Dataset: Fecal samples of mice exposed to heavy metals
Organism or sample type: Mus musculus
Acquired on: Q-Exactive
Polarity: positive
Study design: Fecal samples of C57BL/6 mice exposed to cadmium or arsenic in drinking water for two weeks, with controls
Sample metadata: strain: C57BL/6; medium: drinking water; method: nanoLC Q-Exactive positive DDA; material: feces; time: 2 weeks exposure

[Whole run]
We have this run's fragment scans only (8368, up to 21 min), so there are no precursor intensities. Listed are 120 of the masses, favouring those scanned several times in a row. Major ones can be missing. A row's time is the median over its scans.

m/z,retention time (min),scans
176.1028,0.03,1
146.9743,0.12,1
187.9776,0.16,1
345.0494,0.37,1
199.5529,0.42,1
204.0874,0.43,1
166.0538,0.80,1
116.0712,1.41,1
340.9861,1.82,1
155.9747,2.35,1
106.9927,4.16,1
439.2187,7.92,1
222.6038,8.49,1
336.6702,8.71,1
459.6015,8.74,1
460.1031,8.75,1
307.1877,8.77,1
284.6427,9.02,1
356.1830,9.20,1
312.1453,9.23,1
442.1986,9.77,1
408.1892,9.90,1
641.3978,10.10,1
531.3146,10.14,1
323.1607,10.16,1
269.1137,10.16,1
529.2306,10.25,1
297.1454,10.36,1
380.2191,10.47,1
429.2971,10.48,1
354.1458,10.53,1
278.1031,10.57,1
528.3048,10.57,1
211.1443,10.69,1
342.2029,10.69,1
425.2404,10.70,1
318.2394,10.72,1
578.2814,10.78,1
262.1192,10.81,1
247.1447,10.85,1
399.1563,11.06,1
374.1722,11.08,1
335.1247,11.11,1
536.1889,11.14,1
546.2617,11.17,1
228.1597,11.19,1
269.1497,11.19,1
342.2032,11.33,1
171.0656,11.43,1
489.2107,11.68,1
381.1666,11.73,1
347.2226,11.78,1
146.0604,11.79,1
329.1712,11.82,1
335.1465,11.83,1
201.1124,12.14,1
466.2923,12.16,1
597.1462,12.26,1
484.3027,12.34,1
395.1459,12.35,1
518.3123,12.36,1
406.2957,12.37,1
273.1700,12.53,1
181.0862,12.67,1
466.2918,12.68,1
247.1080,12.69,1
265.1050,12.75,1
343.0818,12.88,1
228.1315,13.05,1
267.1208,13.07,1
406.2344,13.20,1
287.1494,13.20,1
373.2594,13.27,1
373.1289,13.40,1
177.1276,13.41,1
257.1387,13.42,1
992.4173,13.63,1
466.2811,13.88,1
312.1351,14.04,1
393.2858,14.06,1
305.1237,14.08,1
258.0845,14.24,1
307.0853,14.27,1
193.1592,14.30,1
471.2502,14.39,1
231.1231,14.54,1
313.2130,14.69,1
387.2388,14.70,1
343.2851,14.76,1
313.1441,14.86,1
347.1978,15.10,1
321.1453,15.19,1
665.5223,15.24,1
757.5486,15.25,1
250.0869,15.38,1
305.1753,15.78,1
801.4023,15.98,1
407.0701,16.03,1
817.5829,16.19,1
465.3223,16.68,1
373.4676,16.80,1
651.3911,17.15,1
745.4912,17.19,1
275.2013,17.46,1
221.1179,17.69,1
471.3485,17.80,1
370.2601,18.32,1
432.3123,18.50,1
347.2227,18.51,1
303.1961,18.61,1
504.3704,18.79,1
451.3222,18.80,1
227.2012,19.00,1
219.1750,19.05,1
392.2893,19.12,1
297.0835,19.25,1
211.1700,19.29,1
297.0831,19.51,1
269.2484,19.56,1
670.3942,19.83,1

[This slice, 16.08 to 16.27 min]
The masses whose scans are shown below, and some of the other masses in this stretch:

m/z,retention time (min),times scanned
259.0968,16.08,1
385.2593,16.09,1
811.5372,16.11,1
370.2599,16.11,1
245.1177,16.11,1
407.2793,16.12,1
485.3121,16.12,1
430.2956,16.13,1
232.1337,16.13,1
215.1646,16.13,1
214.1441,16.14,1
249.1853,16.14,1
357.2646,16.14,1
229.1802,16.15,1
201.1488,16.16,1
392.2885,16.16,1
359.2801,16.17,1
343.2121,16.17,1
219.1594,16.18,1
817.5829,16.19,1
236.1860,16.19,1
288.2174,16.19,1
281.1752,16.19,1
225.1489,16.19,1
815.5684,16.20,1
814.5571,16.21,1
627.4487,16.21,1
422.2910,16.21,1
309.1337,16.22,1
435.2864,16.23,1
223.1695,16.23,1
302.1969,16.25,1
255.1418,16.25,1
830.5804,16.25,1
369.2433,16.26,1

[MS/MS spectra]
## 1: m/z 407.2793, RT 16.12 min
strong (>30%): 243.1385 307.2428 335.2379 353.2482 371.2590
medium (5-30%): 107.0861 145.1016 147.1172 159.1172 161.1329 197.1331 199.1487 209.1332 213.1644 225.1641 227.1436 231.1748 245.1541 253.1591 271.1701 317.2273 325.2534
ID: Putatively 3-alpha-7-beta-12-keto (C24H38O5, [M+H]+): CC(CCC(=O)O)C1CCC2C3C(O)CC4CC(O)CCC4(C)C3CC(=O)C12C Regioisomers cannot be ruled out by MS2.

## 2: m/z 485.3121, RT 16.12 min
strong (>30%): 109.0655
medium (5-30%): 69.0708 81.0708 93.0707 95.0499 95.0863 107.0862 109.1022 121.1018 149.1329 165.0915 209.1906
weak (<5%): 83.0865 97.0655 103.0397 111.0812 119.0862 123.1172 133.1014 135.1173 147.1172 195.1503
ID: Tentative composition C26H45O8+. (p = 0.81)

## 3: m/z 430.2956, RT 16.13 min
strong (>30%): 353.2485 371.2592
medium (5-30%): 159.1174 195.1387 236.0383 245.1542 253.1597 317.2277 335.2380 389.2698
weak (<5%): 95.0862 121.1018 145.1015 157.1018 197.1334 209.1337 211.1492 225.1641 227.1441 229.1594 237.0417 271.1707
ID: Tentative composition C26H40NO4+. This ion alone may not settle the call. (p = 0.83)

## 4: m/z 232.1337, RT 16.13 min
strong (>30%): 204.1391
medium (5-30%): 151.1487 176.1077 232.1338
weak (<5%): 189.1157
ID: Ion formula C14H18NO2+; adduct and structure open. (p = 1.00)

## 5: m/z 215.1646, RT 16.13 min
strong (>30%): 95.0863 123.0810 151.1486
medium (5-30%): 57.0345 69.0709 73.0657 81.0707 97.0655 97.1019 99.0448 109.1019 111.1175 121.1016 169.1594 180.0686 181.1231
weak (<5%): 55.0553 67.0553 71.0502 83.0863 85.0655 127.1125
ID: Peaks explained: 151.1486 C11H19+, 109.1019 C8H13+, 95.0863 C7H11+. Ion formula C12H23O3+; adduct and structure open. (p = 1.00)

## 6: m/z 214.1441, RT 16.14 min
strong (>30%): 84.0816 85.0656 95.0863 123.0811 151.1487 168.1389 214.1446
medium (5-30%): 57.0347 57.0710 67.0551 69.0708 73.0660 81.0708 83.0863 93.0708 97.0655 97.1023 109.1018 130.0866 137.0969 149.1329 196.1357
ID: C11H20NO3+; most likely C11H19NO3 as [M+H]+. No structure assigned. (p = 0.83)

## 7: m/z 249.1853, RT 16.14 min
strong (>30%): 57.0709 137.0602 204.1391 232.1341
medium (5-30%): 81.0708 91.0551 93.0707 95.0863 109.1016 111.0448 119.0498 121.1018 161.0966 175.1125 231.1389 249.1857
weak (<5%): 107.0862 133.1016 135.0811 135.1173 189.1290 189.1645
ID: Assigned ions: 137.0602 C8H9O2+, 57.0709 C4H9+. C16H25O2+; most likely C16H24O2 as [M+H]+. No structure assigned. (p = 0.91)

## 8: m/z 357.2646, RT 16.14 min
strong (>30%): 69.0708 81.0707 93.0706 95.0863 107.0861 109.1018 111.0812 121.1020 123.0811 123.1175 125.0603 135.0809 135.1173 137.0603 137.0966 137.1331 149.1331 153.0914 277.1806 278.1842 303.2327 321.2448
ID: Fragments: 303.2327 C20H31O2+, 277.1806 C17H25O3+, 137.0966 C9H13O+, 109.1018 C8H13+, 95.0863 C7H11+, 81.0707 C6H9+. C20H37O5+; most likely C20H36O5 as [M+H]+. No structure assigned. (p = 0.92)

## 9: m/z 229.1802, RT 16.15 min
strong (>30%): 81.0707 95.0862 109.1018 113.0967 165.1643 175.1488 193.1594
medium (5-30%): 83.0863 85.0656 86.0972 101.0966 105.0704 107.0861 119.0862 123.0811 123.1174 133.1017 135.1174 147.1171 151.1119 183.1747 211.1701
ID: Assigned ions: 165.1643 C12H21+, 109.1018 C8H13+, 95.0862 C7H11+. Level 4: C13H25O3+.

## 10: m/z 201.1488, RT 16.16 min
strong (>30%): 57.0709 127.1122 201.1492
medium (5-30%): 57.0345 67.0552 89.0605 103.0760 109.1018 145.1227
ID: Ion formula C11H21O3+; adduct and structure open. (p = 1.00)

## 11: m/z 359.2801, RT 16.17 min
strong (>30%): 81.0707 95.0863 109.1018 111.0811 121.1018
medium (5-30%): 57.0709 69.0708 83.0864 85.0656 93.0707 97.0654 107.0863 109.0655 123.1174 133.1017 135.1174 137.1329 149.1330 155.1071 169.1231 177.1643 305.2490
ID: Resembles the [M+H]+ spectrum of FA 18:1;O2 (m/z 315.2530); the precursor differs by +C2H4O. That gives C20H38O5 ([M+H]+). The link is tentative.

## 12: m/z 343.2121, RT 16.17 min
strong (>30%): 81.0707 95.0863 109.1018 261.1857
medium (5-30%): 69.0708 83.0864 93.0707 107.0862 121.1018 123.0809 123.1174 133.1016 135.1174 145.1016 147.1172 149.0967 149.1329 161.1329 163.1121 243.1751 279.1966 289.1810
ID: Peaks explained: 261.1857 C17H25O2+, 95.0863 C7H11+. C18H31O6+; most likely C18H30O6 as [M+H]+. No structure assigned. (p = 0.93)

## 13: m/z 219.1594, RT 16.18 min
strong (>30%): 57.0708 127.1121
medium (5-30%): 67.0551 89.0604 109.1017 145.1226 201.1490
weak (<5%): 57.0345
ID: Neutral losses: H2O (water) to 201.1490. Lipid MG 8:0 (C11H22O4, [M+H]+), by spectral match.

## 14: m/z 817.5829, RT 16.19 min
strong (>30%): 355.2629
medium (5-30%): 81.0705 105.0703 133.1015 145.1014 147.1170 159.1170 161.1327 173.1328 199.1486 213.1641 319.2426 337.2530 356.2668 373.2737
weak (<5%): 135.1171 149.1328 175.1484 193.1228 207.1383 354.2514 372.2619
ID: Ion formula C48H81O10+; adduct and structure open.

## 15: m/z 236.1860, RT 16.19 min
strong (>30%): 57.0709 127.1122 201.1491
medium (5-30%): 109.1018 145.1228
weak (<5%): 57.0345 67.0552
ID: Elutes with scan 13, and together they fit one molecule, C11H22O4, as [M+H]+ there and [M+NH4]+ here. The ion is then C11H26NO4+.

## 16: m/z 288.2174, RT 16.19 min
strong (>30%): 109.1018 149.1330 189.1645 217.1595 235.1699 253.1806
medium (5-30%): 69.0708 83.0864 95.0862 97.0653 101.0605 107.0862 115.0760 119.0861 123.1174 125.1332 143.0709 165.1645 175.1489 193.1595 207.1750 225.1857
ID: C15H30NO4+; most likely C15H26O4 as [M+NH4]+. No structure assigned. (p = 0.97)

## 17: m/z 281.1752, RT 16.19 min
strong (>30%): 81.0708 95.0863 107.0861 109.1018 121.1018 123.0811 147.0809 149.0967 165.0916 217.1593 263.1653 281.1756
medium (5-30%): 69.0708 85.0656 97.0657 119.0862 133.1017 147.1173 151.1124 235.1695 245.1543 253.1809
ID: Ion formula C16H25O4+; adduct and structure open. (p = 1.00)

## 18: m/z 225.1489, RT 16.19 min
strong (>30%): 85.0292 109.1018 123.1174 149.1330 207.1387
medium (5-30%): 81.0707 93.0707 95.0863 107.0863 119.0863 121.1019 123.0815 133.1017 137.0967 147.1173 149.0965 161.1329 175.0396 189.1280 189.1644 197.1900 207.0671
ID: Fragments: 123.1174 C9H15+, 85.0292 C4H5O2+. Ion formula C13H21O3+; adduct and structure open. (p = 1.00)

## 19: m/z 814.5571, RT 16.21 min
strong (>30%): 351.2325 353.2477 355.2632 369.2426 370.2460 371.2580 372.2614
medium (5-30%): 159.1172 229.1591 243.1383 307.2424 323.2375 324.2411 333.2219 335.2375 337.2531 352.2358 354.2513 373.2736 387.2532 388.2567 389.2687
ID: Tentative composition C48H77O10+. The selected precursor is its M+1 isotope peak.

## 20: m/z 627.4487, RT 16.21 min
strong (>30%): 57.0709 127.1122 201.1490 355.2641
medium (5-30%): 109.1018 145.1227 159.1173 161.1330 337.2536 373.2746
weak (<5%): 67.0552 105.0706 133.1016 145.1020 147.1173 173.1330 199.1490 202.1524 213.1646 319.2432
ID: Fragments with one fitting formula: 161.1330 C12H17+, 159.1173 C12H15+, 109.1018 C8H13+, 57.0709 C4H9+.

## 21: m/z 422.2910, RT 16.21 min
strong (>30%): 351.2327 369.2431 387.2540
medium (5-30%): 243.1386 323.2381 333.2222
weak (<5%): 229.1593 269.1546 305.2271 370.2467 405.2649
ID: Ion formula C24H40NO5+; adduct and structure open. (p = 1.00) Class: Steroids and steroid derivatives.

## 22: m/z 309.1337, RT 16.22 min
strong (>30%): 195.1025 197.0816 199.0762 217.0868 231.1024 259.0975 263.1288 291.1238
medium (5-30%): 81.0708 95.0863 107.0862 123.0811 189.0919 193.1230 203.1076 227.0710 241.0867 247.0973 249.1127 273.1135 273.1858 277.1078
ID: Assigned ions: 291.1238 C16H19O5+, 263.1288 C15H19O4+, 259.0975 C15H15O4+, 231.1024 C14H15O3+, 217.0868 C13H13O3+, 197.0816 C10H13O4+. C16H21O6+; most likely C16H20O6 as [M+H]+. No structure assigned. (p = 0.82).
Structure candidates for C16H20O6 [M+H]+, most likely first: COC1=C(OC)C(=O)C(CC=C(C)CCC(=O)O)=C(C)C1=O 10%; COC1=C(OC)C(=O)C(CCC2(C)CCC(=O)O2)=C(C)C1=O 7%; COCC12C(=O)C(OC)=CC(=O)C1CC=C(C)C2CC(=O)O 5%; something else 78%

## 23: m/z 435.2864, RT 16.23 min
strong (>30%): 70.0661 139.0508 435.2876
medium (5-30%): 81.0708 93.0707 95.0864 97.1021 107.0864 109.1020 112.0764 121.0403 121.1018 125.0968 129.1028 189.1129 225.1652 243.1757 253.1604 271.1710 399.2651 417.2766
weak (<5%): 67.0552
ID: Fragments: 417.2766 C24H37N2O4+, 139.0508 C6H7N2O2+, 70.0661 C4H8N+. Ion formula C24H39N2O5+; adduct and structure open. (p = 0.97)

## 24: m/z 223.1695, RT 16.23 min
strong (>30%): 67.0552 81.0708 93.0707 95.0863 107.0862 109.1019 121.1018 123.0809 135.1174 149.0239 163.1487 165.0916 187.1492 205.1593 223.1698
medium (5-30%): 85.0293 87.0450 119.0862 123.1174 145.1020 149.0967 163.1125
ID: Neutral losses: H2O to 205.1593, 2 H2O to 187.1492, C2H4O2 to 163.1487. Assigned ions: 121.1018 C9H13+, 109.1019 C8H13+, 107.0862 C8H11+, 95.0863 C7H11+, 93.0707 C7H9+, 81.0708 C6H9+. Ion formula C14H23O2+; adduct and structure open. (p = 1.00)

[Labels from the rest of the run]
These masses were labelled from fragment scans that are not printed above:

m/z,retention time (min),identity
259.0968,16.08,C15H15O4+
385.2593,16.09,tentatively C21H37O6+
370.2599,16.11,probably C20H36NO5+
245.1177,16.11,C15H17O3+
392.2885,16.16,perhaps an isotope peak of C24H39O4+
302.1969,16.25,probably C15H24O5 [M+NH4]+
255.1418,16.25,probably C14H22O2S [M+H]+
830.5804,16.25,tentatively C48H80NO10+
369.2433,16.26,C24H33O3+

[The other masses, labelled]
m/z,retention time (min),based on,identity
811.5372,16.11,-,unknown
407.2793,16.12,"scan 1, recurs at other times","putatively 3-alpha-7-beta-12-keto, C24H38O5 [M+H]+ (perhaps background, or a peak's tail)"
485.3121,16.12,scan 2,tentatively C26H45O8+
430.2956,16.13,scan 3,tentatively C26H40NO4+
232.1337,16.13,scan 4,C14H18NO2+
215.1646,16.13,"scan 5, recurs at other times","C12H23O3+ (perhaps background, or a peak's tail)"
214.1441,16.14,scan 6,probably C11H19NO3 [M+H]+
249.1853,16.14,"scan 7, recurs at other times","probably C16H24O2 [M+H]+ (perhaps background, or a peak's tail)"
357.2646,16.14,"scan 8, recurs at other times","probably C20H36O5 [M+H]+ (perhaps background, or a peak's tail)"
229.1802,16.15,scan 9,C13H25O3+
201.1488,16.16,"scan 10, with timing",probably [M+H-H2O]+ of the molecule that gives 219.1594 (putatively MG 8:0)
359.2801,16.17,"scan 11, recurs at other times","probably C20H38O5 [M+H]+ (perhaps background, or a peak's tail)"
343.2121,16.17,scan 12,probably C18H30O6 [M+H]+
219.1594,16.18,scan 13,"putatively MG 8:0, C11H22O4 [M+H]+"
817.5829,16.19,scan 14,probably C48H81O10+
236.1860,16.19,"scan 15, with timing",probably [M+NH4]+ of the molecule that gives 219.1594 (putatively MG 8:0)
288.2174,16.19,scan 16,probably C15H26O4 [M+NH4]+
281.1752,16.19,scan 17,C16H25O4+
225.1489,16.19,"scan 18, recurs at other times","C13H21O3+ (perhaps background, or a peak's tail)"
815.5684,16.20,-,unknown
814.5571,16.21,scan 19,perhaps an isotope peak of C48H77O10+
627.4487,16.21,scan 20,unknown
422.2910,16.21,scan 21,C24H40NO5+
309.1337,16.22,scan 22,probably C16H20O6 [M+H]+
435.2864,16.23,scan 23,C24H39N2O5+
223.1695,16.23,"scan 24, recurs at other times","C14H23O2+ (perhaps background, or a peak's tail)"

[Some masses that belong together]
- At 16.18 min, 3 masses probably come from one molecule, putatively MG 8:0 (C11H22O4): 219.1594 [M+H]+, 236.1860 [M+NH4]+ and 201.1488 [M+H-H2O]+.